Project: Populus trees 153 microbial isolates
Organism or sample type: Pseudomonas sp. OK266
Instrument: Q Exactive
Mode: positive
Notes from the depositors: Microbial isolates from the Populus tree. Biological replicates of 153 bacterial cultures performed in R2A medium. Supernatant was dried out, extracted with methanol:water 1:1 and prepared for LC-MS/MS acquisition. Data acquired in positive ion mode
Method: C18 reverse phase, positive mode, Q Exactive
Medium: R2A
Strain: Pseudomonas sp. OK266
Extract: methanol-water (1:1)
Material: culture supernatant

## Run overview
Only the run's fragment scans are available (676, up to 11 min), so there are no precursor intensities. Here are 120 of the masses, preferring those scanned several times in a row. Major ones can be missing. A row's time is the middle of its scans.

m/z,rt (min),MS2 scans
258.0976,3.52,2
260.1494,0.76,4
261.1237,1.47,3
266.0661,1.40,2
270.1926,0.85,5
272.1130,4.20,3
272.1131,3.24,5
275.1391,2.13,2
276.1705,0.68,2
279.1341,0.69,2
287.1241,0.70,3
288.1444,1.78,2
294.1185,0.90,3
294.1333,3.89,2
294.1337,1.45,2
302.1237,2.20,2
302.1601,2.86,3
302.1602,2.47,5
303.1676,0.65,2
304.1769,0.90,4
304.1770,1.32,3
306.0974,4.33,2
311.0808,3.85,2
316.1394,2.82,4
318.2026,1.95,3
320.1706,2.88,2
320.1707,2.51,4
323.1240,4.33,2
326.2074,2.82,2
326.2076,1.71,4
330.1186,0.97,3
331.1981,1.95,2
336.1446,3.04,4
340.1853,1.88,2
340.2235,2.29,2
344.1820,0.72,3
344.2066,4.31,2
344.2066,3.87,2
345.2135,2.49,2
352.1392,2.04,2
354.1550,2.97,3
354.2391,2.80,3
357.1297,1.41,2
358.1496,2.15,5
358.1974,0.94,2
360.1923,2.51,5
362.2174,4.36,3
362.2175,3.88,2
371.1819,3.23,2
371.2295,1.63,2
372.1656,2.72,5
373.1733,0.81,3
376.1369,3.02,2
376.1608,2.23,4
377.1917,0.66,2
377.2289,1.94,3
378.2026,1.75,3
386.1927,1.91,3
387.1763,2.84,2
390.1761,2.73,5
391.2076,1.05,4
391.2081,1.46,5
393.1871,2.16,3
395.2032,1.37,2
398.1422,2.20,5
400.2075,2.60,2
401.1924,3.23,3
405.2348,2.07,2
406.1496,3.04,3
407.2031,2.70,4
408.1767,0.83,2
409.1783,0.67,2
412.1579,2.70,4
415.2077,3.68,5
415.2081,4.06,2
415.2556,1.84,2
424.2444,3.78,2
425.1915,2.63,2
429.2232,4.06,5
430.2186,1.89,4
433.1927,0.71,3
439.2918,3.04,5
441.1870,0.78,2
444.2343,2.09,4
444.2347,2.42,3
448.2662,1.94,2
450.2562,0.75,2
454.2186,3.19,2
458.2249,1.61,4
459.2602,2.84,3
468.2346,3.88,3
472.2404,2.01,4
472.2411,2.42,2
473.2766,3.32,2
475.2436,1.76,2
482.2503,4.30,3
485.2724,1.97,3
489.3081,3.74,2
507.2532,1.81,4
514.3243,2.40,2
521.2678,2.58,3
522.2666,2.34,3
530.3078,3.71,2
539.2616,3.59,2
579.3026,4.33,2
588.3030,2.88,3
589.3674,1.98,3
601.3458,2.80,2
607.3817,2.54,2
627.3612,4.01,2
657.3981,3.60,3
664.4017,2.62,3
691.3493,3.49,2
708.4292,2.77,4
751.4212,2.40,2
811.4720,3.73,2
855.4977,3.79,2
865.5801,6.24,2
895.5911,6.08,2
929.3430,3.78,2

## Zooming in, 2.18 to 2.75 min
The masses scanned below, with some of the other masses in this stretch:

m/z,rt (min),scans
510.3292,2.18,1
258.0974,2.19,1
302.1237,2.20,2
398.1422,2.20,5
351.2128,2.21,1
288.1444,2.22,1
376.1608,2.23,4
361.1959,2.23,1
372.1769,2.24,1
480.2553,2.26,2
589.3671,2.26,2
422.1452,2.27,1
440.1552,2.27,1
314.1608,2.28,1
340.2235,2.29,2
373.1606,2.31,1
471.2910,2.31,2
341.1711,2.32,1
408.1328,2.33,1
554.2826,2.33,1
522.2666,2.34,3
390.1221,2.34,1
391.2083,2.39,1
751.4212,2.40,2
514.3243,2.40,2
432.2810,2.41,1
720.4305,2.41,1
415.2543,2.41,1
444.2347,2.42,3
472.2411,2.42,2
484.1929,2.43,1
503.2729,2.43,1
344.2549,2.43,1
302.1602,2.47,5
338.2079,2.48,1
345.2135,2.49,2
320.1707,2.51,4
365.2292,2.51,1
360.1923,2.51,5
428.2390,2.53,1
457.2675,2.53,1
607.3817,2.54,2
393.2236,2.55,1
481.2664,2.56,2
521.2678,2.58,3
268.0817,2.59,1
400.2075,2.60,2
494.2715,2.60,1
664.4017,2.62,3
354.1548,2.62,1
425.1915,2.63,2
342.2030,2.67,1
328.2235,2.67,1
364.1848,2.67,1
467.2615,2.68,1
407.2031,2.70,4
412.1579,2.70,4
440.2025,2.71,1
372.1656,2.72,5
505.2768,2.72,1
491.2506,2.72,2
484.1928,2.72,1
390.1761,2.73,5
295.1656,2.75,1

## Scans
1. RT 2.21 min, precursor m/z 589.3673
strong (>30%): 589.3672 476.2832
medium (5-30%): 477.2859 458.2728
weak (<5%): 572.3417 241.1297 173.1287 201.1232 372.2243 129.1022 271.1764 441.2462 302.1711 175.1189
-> Ion C25H49N8O8+, likely [M+H]+ of C25H48N8O8; structure open. Estimated probability 0.98.
Peaks:
  173.1287 C8H17N2O2+
  175.1189 C6H15N4O2+
  201.1232 C9H17N2O3+
  241.1297 C10H17N4O3+
  271.1764 C12H23N4O3+
  302.1711 C13H24N3O5+
  372.2243 C16H30N5O5+
  441.2462 C19H33N6O6+
  458.2728 C19H36N7O6+
  476.2832 C19H38N7O7+
  572.3417 C25H46N7O8+ (NH3 lost)
  589.3672 C25H49N8O8+ precursor

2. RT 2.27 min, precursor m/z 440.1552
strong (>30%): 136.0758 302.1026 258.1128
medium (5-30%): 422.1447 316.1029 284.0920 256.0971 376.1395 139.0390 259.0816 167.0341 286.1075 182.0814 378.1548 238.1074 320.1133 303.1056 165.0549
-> Ion formula C20H26NO10+; adduct and structure open. Estimated probability 0.95.
Peaks:
  136.0758 C8H10NO+
  139.0390 C7H7O3+
  165.0549 C9H9O3+
  167.0341 C8H7O4+
  182.0814 C9H12NO3+
  238.1074 C12H16NO4+
  256.0971 C15H14NO3+
  258.1128 C15H16NO3+
  259.0816 C11H15O7+
  286.1075 C16H16NO4+
  302.1026 C16H16NO5+
  316.1029 C13H18NO8+
  320.1133 C16H18NO6+
  376.1395 C19H22NO7+ (CH2O2 + H2O lost)
  378.1548 C19H24NO7+ (CH2O3 lost)
  422.1447 C20H24NO9+ (H2O lost)

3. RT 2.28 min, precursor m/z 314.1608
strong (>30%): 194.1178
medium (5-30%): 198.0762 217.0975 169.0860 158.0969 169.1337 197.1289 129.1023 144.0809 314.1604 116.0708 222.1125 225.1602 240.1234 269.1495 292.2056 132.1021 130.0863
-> Small ions: 169.1337 C9H17N2O+, 132.1021 C6H14NO2+, 130.0863 C6H12NO2+, 116.0708 C5H10NO2+.

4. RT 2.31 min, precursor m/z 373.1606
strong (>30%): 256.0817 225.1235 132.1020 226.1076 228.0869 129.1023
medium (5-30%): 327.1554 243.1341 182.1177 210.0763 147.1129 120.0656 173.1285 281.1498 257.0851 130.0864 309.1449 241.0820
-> Ion C16H25N2O8+, likely [M+H]+ of C16H24N2O8; structure open. Estimated probability 0.92. Class: Carboxylic acids and derivatives.
Peaks:
  120.0656 C4H10NO3+
  130.0864 C6H12NO2+
  132.1020 C6H14NO2+
  147.1129 C6H15N2O2+
  173.1285 C8H17N2O2+
  182.1177 C10H16NO2+
  210.0763 C10H12NO4+
  225.1235 C11H17N2O3+
  226.1076 C11H16NO4+
  228.0869 C10H14NO5+
  241.0820 C10H13N2O5+
  243.1341 C11H19N2O4+
  256.0817 C11H14NO6+
  281.1498 C14H21N2O4+ (C2H4O4 lost)
  309.1449 C15H21N2O5+ (CH2O2 + H2O lost)
  327.1554 C15H23N2O6+ (CH2O2 lost)

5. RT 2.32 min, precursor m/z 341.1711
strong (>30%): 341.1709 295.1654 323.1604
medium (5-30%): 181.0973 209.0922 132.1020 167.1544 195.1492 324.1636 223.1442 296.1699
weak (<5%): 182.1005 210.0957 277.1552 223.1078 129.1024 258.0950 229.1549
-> Ion C16H25N2O6+, likely [M+H]+ of C16H24N2O6; structure open. Estimated probability 0.77.
Peaks:
  132.1020 C6H14NO2+
  167.1544 C10H19N2+
  181.0973 C9H13N2O2+
  195.1492 C11H19N2O+
  209.0922 C10H13N2O3+
  223.1078 C11H15N2O3+
  223.1442 C12H19N2O2+
  229.1549 C11H21N2O3+
  277.1552 C15H21N2O3+ (CH2O2 + H2O lost)
  295.1654 C15H23N2O4+ (CH2O2 lost)
  323.1604 C16H23N2O5+ (H2O lost)
  341.1709 C16H25N2O6+ precursor

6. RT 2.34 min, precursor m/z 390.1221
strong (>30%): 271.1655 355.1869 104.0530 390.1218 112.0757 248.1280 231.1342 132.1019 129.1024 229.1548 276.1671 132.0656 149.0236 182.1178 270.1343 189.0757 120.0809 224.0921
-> Small ions: 132.1019 C6H14NO2+, 132.0656 C5H10NO3+, 120.0809 C8H10N+, 112.0757 C6H10NO+.

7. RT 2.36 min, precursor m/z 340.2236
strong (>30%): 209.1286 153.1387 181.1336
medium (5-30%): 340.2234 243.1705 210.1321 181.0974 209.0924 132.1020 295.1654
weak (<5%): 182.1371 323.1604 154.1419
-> Ion C17H30N3O4+, likely [M+H]+ of C17H29N3O4; structure open. Estimated probability 0.98.
Peaks:
  132.1020 C6H14NO2+
  153.1387 C9H17N2+
  181.0974 C9H13N2O2+
  181.1336 C10H17N2O+
  209.0924 C10H13N2O3+
  209.1286 C11H17N2O2+
  243.1705 C12H23N2O3+ (C5H7NO lost)
  295.1654 C15H23N2O4+ (C2H7N lost)
  340.2234 C17H30N3O4+ precursor

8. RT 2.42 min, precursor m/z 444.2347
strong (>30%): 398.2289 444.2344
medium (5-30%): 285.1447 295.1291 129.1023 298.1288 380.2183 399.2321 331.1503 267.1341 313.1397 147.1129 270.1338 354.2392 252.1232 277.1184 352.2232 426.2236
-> Ion C20H34N3O8+, likely [M+H]+ of C20H33N3O8; structure open. Estimated probability 0.93. Class: Carboxylic acids and derivatives.
Peaks:
  147.1129 C6H15N2O2+
  252.1232 C13H18NO4+
  267.1341 C13H19N2O4+
  270.1338 C13H20NO5+
  285.1447 C13H21N2O5+
  295.1291 C14H19N2O5+
  298.1288 C14H20NO6+
  313.1397 C14H21N2O6+
  331.1503 C14H23N2O7+
  352.2232 C18H30N3O4+ (C2H4O4 lost)
  354.2392 C18H32N3O4+ (C2H2O4 lost)
  380.2183 C19H30N3O5+ (CH2O2 + H2O lost)
  398.2289 C19H32N3O6+ (CH2O2 lost)
  426.2236 C20H32N3O7+ (H2O lost)
  444.2344 C20H34N3O8+ precursor

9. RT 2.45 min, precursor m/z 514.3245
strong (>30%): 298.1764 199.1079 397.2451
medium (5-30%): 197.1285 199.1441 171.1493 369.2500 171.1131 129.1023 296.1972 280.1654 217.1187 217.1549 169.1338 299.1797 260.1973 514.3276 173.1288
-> Ion C24H44N5O7+, likely [M+H]+ of C24H43N5O7; structure open. Estimated probability 0.96. Class: Polypeptides.
Candidates for C24H43N5O7 [M+H]+, with the chance of each:
  11% CC(C)C(NC(=O)C(NC(=O)C(NC(=O)C1CCCN1C(=O)C(N)C(C)O)C(C)C)C(C)C)C(=O)O (in silico)
  89% none of these
Peaks:
  169.1338 C9H17N2O+
  171.1131 C8H15N2O2+
  171.1493 C9H19N2O+
  173.1288 C8H17N2O2+
  197.1285 C10H17N2O2+
  199.1079 C9H15N2O3+
  199.1441 C10H19N2O2+
  217.1187 C9H17N2O4+
  217.1549 C10H21N2O3+
  260.1973 C12H26N3O3+
  280.1654 C14H22N3O3+
  296.1972 C15H26N3O3+
  298.1764 C14H24N3O4+
  369.2500 C18H33N4O4+
  397.2451 C19H33N4O5+
  514.3276 C24H44N5O7+ precursor

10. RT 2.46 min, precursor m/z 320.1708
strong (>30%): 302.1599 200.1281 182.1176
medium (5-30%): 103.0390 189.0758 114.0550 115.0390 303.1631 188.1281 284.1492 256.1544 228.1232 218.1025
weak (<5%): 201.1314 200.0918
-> Ion C14H26NO7+, likely [M+H]+ of C14H25NO7; structure open. Estimated probability 0.99. Class: Carboxylic acids and derivatives.
Peaks:
  103.0390 C4H7O3+
  114.0550 C5H8NO2+
  115.0390 C5H7O3+
  182.1176 C10H16NO2+
  188.1281 C9H18NO3+
  189.0758 C8H13O5+
  200.0918 C9H14NO4+
  200.1281 C10H18NO3+
  218.1025 C9H16NO5+
  228.1232 C11H18NO4+ (C3H8O3 lost)
  256.1544 C13H22NO4+ (CH2O2 + H2O lost)
  284.1492 C14H22NO5+ (2 H2O lost)
  302.1599 C14H24NO6+ (H2O lost)

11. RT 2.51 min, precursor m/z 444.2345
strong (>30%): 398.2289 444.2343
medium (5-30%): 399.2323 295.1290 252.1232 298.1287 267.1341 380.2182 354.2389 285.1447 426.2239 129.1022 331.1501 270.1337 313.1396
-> Ion C20H34N3O8+, likely [M+H]+ of C20H33N3O8; structure open. Estimated probability 0.94. Class: Carboxylic acids and derivatives.
Peaks:
  252.1232 C13H18NO4+
  267.1341 C13H19N2O4+
  270.1337 C13H20NO5+
  285.1447 C13H21N2O5+
  295.1290 C14H19N2O5+
  298.1287 C14H20NO6+
  313.1396 C14H21N2O6+
  331.1501 C14H23N2O7+
  354.2389 C18H32N3O4+ (C2H2O4 lost)
  380.2182 C19H30N3O5+ (CH2O2 + H2O lost)
  398.2289 C19H32N3O6+ (CH2O2 lost)
  426.2239 C20H32N3O7+ (H2O lost)
  444.2343 C20H34N3O8+ precursor

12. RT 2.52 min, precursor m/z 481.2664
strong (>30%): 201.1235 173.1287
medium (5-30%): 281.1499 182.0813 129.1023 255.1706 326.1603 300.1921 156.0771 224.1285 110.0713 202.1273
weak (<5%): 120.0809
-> Ion C23H37N4O7+, likely [M+H]+ of C23H36N4O7; structure open. Estimated probability 0.97. Class: Polypeptides.
Candidates for C23H36N4O7 [M+H]+, with the chance of each:
  6% CCC(C)C(NC(=O)C(N)CO)C(=O)NC(C(=O)NC(Cc1ccc(O)cc1)C(=O)O)C(C)C (in silico)
  4% CC(C)CC(NC(=O)C(N)CO)C(=O)NC(C(=O)NC(Cc1ccc(O)cc1)C(=O)O)C(C)C (in silico)
  90% none of these
Peaks:
  110.0713 C5H8N3+
  120.0809 C8H10N+
  156.0771 C6H10N3O2+
  173.1287 C8H17N2O2+
  182.0813 C9H12NO3+
  201.1235 C9H17N2O3+
  224.1285 C12H18NO3+
  255.1706 C13H23N2O3+
  281.1499 C14H21N2O4+
  300.1921 C14H26N3O4+
  326.1603 C16H24NO6+

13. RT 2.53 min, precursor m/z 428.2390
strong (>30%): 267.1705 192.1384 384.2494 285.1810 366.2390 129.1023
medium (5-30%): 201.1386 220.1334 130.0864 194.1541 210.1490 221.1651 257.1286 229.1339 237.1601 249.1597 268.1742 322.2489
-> Mass differences fit CO2 to 384.2494. Small ions: 130.0864 C6H12NO2+. Ranked ion formulas (unconfirmed): C20H34N3O7+ 0.49.

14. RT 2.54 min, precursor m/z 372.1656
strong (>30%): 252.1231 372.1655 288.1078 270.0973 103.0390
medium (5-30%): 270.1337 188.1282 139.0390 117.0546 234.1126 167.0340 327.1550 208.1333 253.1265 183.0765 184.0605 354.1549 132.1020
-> Ion formula probably C17H26NO8+. Estimated probability 0.81.
Peaks:
  103.0390 C4H7O3+
  117.0546 C5H9O3+
  132.1020 C6H14NO2+
  139.0390 C7H7O3+
  167.0340 C8H7O4+
  184.0605 C8H10NO4+
  188.1282 C9H18NO3+
  208.1333 C12H18NO2+
  234.1126 C13H16NO3+
  252.1231 C13H18NO4+
  270.0973 C12H16NO6+
  270.1337 C13H20NO5+
  288.1078 C12H18NO7+ (C5H8O lost)
  354.1549 C17H24NO7+ (H2O lost)
  372.1655 C17H26NO8+ precursor

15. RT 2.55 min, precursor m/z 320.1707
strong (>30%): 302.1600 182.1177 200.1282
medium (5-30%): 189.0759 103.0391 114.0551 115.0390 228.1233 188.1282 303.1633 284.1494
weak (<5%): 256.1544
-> Ion C14H26NO7+, likely [M+H]+ of C14H25NO7; structure open. Estimated probability 1.00. Class: Carboxylic acids and derivatives.
Peaks:
  103.0391 C4H7O3+
  114.0551 C5H8NO2+
  115.0390 C5H7O3+
  182.1177 C10H16NO2+
  188.1282 C9H18NO3+
  189.0759 C8H13O5+
  200.1282 C10H18NO3+
  228.1233 C11H18NO4+ (C3H8O3 lost)
  256.1544 C13H22NO4+ (CH2O2 + H2O lost)
  284.1494 C14H22NO5+ (2 H2O lost)
  302.1600 C14H24NO6+ (H2O lost)

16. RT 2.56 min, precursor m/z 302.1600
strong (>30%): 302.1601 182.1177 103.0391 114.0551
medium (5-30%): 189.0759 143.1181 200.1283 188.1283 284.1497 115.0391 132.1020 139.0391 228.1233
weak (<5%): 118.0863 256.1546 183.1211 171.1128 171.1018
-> Elutes with scan 10, and together they fit one molecule, C14H25NO7, as [M+H]+ there and [M+H-H2O]+ here. So this ion is probably C14H24NO6+.
Peaks:
  103.0391 C4H7O3+
  114.0551 C5H8NO2+
  115.0391 C5H7O3+
  118.0863 C5H12NO2+
  132.1020 C6H14NO2+
  139.0391 C7H7O3+
  171.1018 C9H15O3+
  182.1177 C10H16NO2+
  188.1283 C9H18NO3+
  189.0759 C8H13O5+
  200.1283 C10H18NO3+
  228.1233 C11H18NO4+ (C3H6O2 lost)
  256.1546 C13H22NO4+ (CH2O2 lost)
  284.1497 C14H22NO5+ (H2O lost)
  302.1601 C14H24NO6+ precursor

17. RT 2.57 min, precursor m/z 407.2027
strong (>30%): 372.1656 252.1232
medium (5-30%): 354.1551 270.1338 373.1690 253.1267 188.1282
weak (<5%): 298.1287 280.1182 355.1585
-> Ion formula C17H31N2O9+; adduct and structure open. This ion alone may not settle the call. Estimated probability 0.93.
Peaks:
  188.1282 C9H18NO3+
  270.1338 C13H20NO5+
  280.1182 C14H18NO5+
  298.1287 C14H20NO6+
  354.1551 C17H24NO7+ (2 H2O + NH3 lost)
  372.1656 C17H26NO8+ (H2O + NH3 lost)

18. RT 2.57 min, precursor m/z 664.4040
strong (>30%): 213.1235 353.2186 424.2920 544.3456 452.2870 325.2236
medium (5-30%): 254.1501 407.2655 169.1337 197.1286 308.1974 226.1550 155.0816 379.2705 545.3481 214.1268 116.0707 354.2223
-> Ion C32H54N7O8+, likely [M+H]+ of C32H53N7O8; structure open. Estimated probability 0.97. Class: Polypeptides.
Peaks:
  116.0707 C5H10NO2+
  155.0816 C7H11N2O2+
  169.1337 C9H17N2O+
  197.1286 C10H17N2O2+
  213.1235 C10H17N2O3+
  226.1550 C11H20N3O2+
  254.1501 C12H20N3O3+
  308.1974 C16H26N3O3+
  452.2870 C22H38N5O5+
  544.3456 C24H46N7O7+

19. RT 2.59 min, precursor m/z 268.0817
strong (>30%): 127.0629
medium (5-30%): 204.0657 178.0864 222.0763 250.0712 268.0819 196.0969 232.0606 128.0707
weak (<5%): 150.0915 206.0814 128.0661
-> Ion C12H14NO6+, likely [M+H]+ of C12H13NO6; structure open. Estimated probability 0.82.
Peaks:
  128.0707 C6H10NO2+
  150.0915 C9H12NO+
  178.0864 C10H12NO2+ (C2H2O4 lost)
  196.0969 C10H14NO3+ (C2O3 lost)
  204.0657 C11H10NO3+ (CH2O2 + H2O lost)
  206.0814 C11H12NO3+ (CH2O3 lost)
  222.0763 C11H12NO4+ (CH2O2 lost)
  232.0606 C12H10NO4+ (2 H2O lost)
  250.0712 C12H12NO5+ (H2O lost)
  268.0819 C12H14NO6+ precursor

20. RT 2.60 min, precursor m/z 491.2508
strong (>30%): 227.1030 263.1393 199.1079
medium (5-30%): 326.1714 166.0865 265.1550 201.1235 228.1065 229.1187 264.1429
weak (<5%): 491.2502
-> Ion C24H35N4O7+, likely [M+H]+ of C24H34N4O7; structure open. Estimated probability 0.98.
Candidates for C24H34N4O7 [M+H]+, with the chance of each:
  13% CC(C)C(NC(=O)C(CCC(=O)O)NC(=O)C1CCCN1)C(=O)NC(Cc1ccccc1)C(=O)O (in silico)
  87% none of these
Peaks:
  166.0865 C9H12NO2+
  199.1079 C9H15N2O3+
  201.1235 C9H17N2O3+
  227.1030 C10H15N2O4+
  229.1187 C10H17N2O4+
  263.1393 C14H19N2O3+
  265.1550 C14H21N2O3+
  326.1714 C15H24N3O5+
  491.2502 C24H35N4O7+ precursor

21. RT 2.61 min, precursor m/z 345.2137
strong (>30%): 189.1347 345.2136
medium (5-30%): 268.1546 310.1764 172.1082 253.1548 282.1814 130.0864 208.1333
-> Ion formula probably C15H29N4O5+. Estimated probability 0.55.
Peaks:
  130.0864 C6H12NO2+
  172.1082 C7H14N3O2+
  189.1347 C7H17N4O2+
  208.1333 C12H18NO2+
  253.1548 C13H21N2O3+ (C2H8N2O2 lost)
  268.1546 C14H22NO4+ (CH7N3O lost)
  282.1814 C14H24N3O3+ (CH5NO2 lost)
  310.1764 C15H24N3O4+ (H2O + NH3 lost)
  345.2136 C15H29N4O5+ precursor

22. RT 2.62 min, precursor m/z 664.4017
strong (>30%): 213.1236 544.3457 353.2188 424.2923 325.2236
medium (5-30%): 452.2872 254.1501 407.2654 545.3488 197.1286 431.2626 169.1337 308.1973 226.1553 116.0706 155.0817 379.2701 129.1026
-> Ion C32H54N7O8+, likely [M+H]+ of C32H53N7O8; structure open. Estimated probability 0.97. Class: Polypeptides.
Peaks:
  116.0706 C5H10NO2+
  155.0817 C7H11N2O2+
  169.1337 C9H17N2O+
  197.1286 C10H17N2O2+
  213.1236 C10H17N2O3+
  226.1553 C11H20N3O2+
  254.1501 C12H20N3O3+
  308.1973 C16H26N3O3+
  452.2872 C22H38N5O5+
  544.3457 C24H46N7O7+

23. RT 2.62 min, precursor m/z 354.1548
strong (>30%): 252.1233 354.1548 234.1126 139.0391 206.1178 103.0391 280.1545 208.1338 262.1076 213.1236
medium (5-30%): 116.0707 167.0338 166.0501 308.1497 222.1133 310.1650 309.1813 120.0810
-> Ion C17H24NO7+, likely [M+H]+ of C17H23NO7; structure open. Estimated probability 0.83.
Peaks:
  103.0391 C4H7O3+
  116.0707 C5H10NO2+
  120.0810 C8H10N+
  139.0391 C7H7O3+
  166.0501 C8H8NO3+
  167.0338 C8H7O4+
  206.1178 C12H16NO2+
  208.1338 C12H18NO2+
  222.1133 C12H16NO3+
  234.1126 C13H16NO3+
  252.1233 C13H18NO4+
  262.1076 C14H16NO4+ (C3H8O3 lost)
  280.1545 C15H22NO4+ (C2H2O3 lost)
  308.1497 C16H22NO5+ (CH2O2 lost)
  310.1650 C16H24NO5+ (CO2 lost)
  354.1548 C17H24NO7+ precursor

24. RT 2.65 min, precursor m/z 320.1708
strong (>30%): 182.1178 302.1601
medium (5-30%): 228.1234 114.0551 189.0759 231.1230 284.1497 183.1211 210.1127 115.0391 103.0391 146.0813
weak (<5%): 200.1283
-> Ion C14H26NO7+, likely [M+H]+ of C14H25NO7; structure open. Estimated probability 0.98. Class: Carboxylic acids and derivatives.
Peaks:
  103.0391 C4H7O3+
  114.0551 C5H8NO2+
  115.0391 C5H7O3+
  146.0813 C6H12NO3+
  182.1178 C10H16NO2+
  189.0759 C8H13O5+
  200.1283 C10H18NO3+
  210.1127 C11H16NO3+
  228.1234 C11H18NO4+ (C3H8O3 lost)
  231.1230 C11H19O5+ (C3H7NO2 lost)
  284.1497 C14H22NO5+ (2 H2O lost)
  302.1601 C14H24NO6+ (H2O lost)

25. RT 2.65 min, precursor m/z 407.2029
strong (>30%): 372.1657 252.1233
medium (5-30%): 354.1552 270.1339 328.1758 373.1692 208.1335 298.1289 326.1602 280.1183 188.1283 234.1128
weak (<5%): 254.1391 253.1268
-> Ion formula C17H31N2O9+; adduct and structure open. This ion alone may not settle the call. Estimated probability 0.92.
Peaks:
  188.1283 C9H18NO3+
  208.1335 C12H18NO2+
  254.1391 C13H20NO4+
  270.1339 C13H20NO5+
  280.1183 C14H18NO5+
  298.1289 C14H20NO6+
  326.1602 C16H24NO6+
  328.1758 C16H26NO6+ (CH5NO3 lost)
  354.1552 C17H24NO7+ (2 H2O + NH3 lost)
  372.1657 C17H26NO8+ (H2O + NH3 lost)

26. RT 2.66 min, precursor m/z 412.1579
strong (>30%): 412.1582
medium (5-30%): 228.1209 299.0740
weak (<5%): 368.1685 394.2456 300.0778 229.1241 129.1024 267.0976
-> Ion C17H27NNaO9+, likely [M+Na]+ of C17H27NO9; structure open. Estimated probability 0.91. Class: Carboxylic acids and derivatives. This ion alone may not settle the call.
Peaks:
  228.1209 C9H19NNaO4+
  299.0740 C11H16NaO8+
  368.1685 C16H27NNaO7+ (CO2 lost)
  412.1582 C17H27NNaO9+ precursor

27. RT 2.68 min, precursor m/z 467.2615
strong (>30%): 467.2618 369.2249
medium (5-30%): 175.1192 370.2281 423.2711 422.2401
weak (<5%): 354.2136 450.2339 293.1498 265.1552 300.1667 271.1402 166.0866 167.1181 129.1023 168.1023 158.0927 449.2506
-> Ion formula probably C21H35N6O6+. Estimated probability 0.75.
Peaks:
  158.0927 C6H12N3O2+
  166.0866 C9H12NO2+
  167.1181 C9H15N2O+
  168.1023 C9H14NO2+
  175.1192 C6H15N4O2+
  265.1552 C14H21N2O3+
  271.1402 C11H19N4O4+
  293.1498 C15H21N2O4+
  300.1667 C12H22N5O4+
  354.2136 C16H28N5O4+
  369.2249 C16H29N6O4+ (C5H6O2 lost)
  422.2401 C20H32N5O5+ (CH3NO lost)
  423.2711 C20H35N6O4+ (CO2 lost)
  449.2506 C21H33N6O5+ (H2O lost)
  450.2339 C21H32N5O6+ (NH3 lost)
  467.2618 C21H35N6O6+ precursor

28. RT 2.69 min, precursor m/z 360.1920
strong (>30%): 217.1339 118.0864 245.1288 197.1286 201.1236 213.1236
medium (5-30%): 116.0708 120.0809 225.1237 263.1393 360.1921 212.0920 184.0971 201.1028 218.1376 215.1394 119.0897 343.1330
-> Ion formula C19H26N3O4+; adduct and structure open. Estimated probability 1.00. Class: Polypeptides.
Peaks:
  116.0708 C5H10NO2+
  118.0864 C5H12NO2+
  120.0809 C8H10N+
  184.0971 C9H14NO3+
  197.1286 C10H17N2O2+
  201.1028 C12H13N2O+
  201.1236 C9H17N2O3+
  212.0920 C10H14NO4+
  213.1236 C10H17N2O3+
  215.1394 C10H19N2O3+
  217.1339 C13H17N2O+
  225.1237 C11H17N2O3+
  245.1288 C14H17N2O2+
  263.1393 C14H19N2O3+ (C5H7NO lost)
  360.1921 C19H26N3O4+ precursor

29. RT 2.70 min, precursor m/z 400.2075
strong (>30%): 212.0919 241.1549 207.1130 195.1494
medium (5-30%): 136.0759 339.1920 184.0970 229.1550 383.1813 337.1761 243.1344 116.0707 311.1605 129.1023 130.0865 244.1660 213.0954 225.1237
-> Ion C18H30N3O7+, likely [M+H]+ of C18H29N3O7; structure open. Estimated probability 0.83.
Peaks:
  116.0707 C5H10NO2+
  130.0865 C6H12NO2+
  136.0759 C8H10NO+
  184.0970 C9H14NO3+
  195.1494 C11H19N2O+
  207.1130 C11H15N2O2+
  212.0919 C10H14NO4+
  225.1237 C11H17N2O3+
  229.1550 C11H21N2O3+
  241.1549 C12H21N2O3+
  243.1344 C11H19N2O4+
  244.1660 C11H22N3O3+
  311.1605 C15H23N2O5+ (C3H7NO2 lost)
  337.1761 C17H25N2O5+ (CH5NO2 lost)
  339.1920 C17H27N2O5+ (CH3NO2 lost)
  383.1813 C18H27N2O7+ (NH3 lost)

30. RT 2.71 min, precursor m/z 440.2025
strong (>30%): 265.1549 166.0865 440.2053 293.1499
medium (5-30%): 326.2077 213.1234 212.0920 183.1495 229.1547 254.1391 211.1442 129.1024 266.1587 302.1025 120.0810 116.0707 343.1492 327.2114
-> Ion C20H30N3O8+, likely [M+H]+ of C20H29N3O8; structure open. Estimated probability 0.79.
Peaks:
  116.0707 C5H10NO2+
  120.0810 C8H10N+
  166.0865 C9H12NO2+
  183.1495 C10H19N2O+
  211.1442 C11H19N2O2+
  212.0920 C10H14NO4+
  213.1234 C10H17N2O3+
  229.1547 C11H21N2O3+
  254.1391 C13H20NO4+
  265.1549 C14H21N2O3+
  293.1499 C15H21N2O4+
  326.2077 C16H28N3O4+
  343.1492 C15H23N2O7+ (C5H7NO lost)
  440.2053 C20H30N3O8+ precursor

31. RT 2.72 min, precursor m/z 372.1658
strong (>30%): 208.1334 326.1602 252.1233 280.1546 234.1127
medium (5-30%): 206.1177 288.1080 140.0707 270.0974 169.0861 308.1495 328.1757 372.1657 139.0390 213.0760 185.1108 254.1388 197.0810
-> Ion formula C17H26NO8+; adduct and structure open. Estimated probability 0.99. Class: Carboxylic acids and derivatives.
Peaks:
  139.0390 C7H7O3+
  140.0707 C7H10NO2+
  169.0861 C9H13O3+
  197.0810 C10H13O4+
  206.1177 C12H16NO2+
  208.1334 C12H18NO2+
  213.0760 C10H13O5+
  234.1127 C13H16NO3+
  252.1233 C13H18NO4+
  254.1388 C13H20NO4+
  270.0974 C12H16NO6+
  280.1546 C15H22NO4+ (C2H4O4 lost)
  288.1080 C12H18NO7+ (C5H8O lost)
  308.1495 C16H22NO5+ (CH2O2 + H2O lost)
  326.1602 C16H24NO6+ (CH2O2 lost)
  328.1757 C16H26NO6+ (CO2 lost)
  372.1657 C17H26NO8+ precursor

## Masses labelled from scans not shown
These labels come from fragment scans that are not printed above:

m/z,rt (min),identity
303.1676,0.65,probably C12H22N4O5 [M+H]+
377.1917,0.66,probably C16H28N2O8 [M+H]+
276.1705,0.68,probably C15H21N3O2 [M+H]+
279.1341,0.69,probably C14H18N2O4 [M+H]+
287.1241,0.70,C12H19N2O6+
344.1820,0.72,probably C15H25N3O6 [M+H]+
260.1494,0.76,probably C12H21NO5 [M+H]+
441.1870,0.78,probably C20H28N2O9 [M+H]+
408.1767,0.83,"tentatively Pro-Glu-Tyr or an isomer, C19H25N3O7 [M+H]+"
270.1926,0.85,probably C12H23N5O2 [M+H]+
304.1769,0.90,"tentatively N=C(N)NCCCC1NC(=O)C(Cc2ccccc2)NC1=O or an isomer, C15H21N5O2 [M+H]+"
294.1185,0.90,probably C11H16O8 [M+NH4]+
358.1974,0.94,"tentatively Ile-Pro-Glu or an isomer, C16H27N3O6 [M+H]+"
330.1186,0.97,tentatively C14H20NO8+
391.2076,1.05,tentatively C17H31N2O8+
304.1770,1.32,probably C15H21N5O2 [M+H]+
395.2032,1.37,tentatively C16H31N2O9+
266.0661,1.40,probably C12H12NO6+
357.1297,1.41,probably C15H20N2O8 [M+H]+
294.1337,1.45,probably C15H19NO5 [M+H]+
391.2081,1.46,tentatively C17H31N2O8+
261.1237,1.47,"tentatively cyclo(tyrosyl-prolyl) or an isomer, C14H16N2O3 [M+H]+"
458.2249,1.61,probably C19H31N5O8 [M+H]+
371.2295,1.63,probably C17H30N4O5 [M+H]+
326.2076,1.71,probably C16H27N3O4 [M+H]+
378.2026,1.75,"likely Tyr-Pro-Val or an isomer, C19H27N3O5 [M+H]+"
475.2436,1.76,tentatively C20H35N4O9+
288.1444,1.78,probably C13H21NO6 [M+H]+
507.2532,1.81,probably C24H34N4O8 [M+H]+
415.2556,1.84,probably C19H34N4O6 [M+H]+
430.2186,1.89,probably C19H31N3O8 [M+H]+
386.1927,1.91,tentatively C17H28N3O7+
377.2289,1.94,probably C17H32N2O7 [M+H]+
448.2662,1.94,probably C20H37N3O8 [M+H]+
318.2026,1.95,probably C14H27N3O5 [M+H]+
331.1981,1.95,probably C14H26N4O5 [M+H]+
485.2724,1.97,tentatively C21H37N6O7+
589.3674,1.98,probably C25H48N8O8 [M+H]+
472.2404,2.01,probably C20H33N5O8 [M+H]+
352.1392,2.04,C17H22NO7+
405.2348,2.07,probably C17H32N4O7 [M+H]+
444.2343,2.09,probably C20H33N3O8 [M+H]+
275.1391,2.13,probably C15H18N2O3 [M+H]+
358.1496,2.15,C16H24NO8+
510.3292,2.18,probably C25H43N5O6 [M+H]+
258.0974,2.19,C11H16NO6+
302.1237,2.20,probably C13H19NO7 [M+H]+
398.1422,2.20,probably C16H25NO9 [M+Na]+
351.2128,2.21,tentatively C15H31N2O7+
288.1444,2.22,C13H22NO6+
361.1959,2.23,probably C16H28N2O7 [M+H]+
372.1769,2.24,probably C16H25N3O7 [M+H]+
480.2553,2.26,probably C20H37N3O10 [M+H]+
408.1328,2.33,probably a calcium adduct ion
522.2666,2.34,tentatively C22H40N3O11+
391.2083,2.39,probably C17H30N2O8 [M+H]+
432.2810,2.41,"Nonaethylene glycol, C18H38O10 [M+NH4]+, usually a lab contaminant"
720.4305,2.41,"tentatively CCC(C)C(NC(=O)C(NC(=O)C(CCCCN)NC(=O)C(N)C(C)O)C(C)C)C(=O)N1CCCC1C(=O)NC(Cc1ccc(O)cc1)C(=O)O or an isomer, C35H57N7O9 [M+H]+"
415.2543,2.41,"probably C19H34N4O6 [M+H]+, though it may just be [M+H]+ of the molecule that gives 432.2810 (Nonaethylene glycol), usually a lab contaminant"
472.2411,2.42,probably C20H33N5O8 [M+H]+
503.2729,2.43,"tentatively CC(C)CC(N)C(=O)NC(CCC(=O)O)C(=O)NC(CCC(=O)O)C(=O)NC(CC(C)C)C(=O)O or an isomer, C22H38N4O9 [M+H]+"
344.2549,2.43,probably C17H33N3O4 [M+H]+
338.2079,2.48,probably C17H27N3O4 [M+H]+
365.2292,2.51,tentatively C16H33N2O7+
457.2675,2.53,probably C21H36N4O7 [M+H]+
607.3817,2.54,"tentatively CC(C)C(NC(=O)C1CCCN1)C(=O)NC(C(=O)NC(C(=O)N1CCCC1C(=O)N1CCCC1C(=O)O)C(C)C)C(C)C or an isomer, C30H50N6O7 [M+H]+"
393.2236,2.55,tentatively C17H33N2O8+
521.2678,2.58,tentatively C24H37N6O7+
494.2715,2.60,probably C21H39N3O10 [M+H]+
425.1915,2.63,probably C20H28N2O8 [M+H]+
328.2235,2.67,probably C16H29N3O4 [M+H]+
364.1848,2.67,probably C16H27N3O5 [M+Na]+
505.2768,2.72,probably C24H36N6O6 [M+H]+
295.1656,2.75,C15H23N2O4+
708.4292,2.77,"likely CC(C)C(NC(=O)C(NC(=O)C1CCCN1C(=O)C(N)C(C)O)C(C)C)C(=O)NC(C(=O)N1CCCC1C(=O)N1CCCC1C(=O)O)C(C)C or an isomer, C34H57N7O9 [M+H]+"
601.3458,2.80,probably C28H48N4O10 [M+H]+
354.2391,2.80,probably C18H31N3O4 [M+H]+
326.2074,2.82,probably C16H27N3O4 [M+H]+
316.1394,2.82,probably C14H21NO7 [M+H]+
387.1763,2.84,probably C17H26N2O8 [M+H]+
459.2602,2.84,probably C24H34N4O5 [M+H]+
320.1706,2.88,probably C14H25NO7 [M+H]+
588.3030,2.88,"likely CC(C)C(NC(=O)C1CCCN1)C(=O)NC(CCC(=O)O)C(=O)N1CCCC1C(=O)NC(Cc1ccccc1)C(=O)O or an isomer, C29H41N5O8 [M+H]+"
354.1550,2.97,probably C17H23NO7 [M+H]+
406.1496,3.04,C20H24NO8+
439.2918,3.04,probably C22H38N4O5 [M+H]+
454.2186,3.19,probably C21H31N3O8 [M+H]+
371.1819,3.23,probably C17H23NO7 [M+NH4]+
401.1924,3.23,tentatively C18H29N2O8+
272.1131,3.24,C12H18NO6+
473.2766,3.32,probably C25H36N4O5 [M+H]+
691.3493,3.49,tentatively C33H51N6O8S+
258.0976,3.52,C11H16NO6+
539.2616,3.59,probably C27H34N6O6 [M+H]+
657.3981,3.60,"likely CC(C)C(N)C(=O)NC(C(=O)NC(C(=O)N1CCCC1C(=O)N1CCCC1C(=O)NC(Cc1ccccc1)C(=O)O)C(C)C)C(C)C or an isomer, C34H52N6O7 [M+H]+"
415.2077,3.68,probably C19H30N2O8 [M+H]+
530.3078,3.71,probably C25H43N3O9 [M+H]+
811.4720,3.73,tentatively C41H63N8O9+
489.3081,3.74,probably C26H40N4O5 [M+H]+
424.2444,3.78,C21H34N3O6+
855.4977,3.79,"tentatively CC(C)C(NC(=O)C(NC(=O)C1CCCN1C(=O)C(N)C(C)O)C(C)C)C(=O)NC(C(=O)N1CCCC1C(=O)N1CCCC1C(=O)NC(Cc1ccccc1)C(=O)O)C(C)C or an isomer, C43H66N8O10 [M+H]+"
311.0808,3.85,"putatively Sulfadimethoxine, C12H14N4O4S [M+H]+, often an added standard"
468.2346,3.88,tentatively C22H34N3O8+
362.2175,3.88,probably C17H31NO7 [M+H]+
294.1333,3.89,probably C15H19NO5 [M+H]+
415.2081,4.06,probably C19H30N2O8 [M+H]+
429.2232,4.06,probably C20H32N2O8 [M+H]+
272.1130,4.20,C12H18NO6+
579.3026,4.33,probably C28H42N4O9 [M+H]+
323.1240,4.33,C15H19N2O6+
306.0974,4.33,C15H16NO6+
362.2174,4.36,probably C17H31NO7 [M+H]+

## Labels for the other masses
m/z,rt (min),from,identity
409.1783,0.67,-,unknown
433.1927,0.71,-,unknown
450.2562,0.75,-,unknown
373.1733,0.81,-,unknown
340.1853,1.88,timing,probably [M+Na]+ of the molecule that gives 318.2026 (C14H27N3O5)
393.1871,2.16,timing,probably [M+NH4]+ of the molecule that gives 398.1422 (C16H25NO9)
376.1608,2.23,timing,probably [M+H]+ of the molecule that gives 398.1422 (C16H25NO9)
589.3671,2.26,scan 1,probably C25H48N8O8 [M+H]+
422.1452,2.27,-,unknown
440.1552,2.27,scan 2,C20H26NO10+
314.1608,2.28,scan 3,unknown
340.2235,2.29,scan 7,probably C17H29N3O4 [M+H]+
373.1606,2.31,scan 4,probably C16H24N2O8 [M+H]+
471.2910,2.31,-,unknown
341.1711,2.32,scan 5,probably C16H24N2O6 [M+H]+
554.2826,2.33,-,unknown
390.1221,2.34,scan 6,unknown
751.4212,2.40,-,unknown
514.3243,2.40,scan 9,probably C24H43N5O7 [M+H]+
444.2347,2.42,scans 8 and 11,probably C20H33N3O8 [M+H]+
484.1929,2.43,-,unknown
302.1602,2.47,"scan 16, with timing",probably [M+H-H2O]+ of the molecule that gives 320.1707 (C14H25NO7)
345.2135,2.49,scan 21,tentatively C15H29N4O5+
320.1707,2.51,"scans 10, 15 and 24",probably C14H25NO7 [M+H]+
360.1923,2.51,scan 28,C19H26N3O4+
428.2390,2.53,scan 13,unknown
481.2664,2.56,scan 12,probably C23H36N4O7 [M+H]+
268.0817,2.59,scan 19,probably C12H13NO6 [M+H]+
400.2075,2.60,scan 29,probably C18H29N3O7 [M+H]+
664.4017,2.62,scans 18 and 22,probably C32H53N7O8 [M+H]+
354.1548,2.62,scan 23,probably C17H23NO7 [M+H]+
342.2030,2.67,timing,probably [M+H]+ of the molecule that gives 364.1848 (C16H27N3O5)
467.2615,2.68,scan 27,tentatively C21H35N6O6+
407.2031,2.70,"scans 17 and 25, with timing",probably [M+NH4]+ of the molecule that gives 412.1579 (C17H27NO9)
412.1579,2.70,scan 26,probably C17H27NO9 [M+Na]+
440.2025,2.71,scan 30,probably C20H29N3O8 [M+H]+
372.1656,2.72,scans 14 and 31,tentatively C17H26NO8+
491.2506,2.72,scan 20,probably C24H34N4O7 [M+H]+
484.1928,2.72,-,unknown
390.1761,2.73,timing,probably [M+H]+ of the molecule that gives 412.1579 (C17H27NO9)
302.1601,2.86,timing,probably [M+H-H2O]+ of the molecule that gives 320.1706 (C14H25NO7)
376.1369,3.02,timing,probably [M+Na]+ of the molecule that gives 354.1550 (C17H23NO7)
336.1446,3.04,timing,probably [M+H-H2O]+ of the molecule that gives 354.1550 (C17H23NO7)
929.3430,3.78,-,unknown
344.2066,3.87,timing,probably [M+H-H2O]+ of the molecule that gives 362.2175 (C17H31NO7)
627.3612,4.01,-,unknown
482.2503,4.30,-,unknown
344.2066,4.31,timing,probably [M+H-H2O]+ of the molecule that gives 362.2174 (C17H31NO7)
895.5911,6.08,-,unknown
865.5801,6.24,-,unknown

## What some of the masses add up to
- At 1.95 min, 2 masses probably come from one molecule, C14H27N3O5: 318.2026 [M+H]+ and 340.1853 [M+Na]+.
- At 2.20 min, 3 masses probably come from one molecule, C16H25NO9: 398.1422 [M+Na]+, 376.1608 [M+H]+ and 393.1871 [M+NH4]+.
- At 2.51 min, 2 masses probably come from one molecule, C14H25NO7: 320.1707 [M+H]+ and 302.1602 [M+H-H2O]+.
- At 2.67 min, 2 masses probably come from one molecule, C16H27N3O5: 364.1848 [M+Na]+ and 342.2030 [M+H]+.
- At 2.70 min, 3 masses probably come from one molecule, C17H27NO9: 412.1579 [M+Na]+, 390.1761 [M+H]+ and 407.2031 [M+NH4]+.
- At 2.88 min, 2 masses probably come from one molecule, C14H25NO7: 320.1706 [M+H]+ and 302.1601 [M+H-H2O]+.
- At 2.97 min, 3 masses probably come from one molecule, C17H23NO7: 354.1550 [M+H]+, 376.1369 [M+Na]+ and 336.1446 [M+H-H2O]+.
- At 3.88 min, 2 masses probably come from one molecule, C17H31NO7: 362.2175 [M+H]+ and 344.2066 [M+H-H2O]+.
- At 4.36 min, 2 masses probably come from one molecule, C17H31NO7: 362.2174 [M+H]+ and 344.2066 [M+H-H2O]+.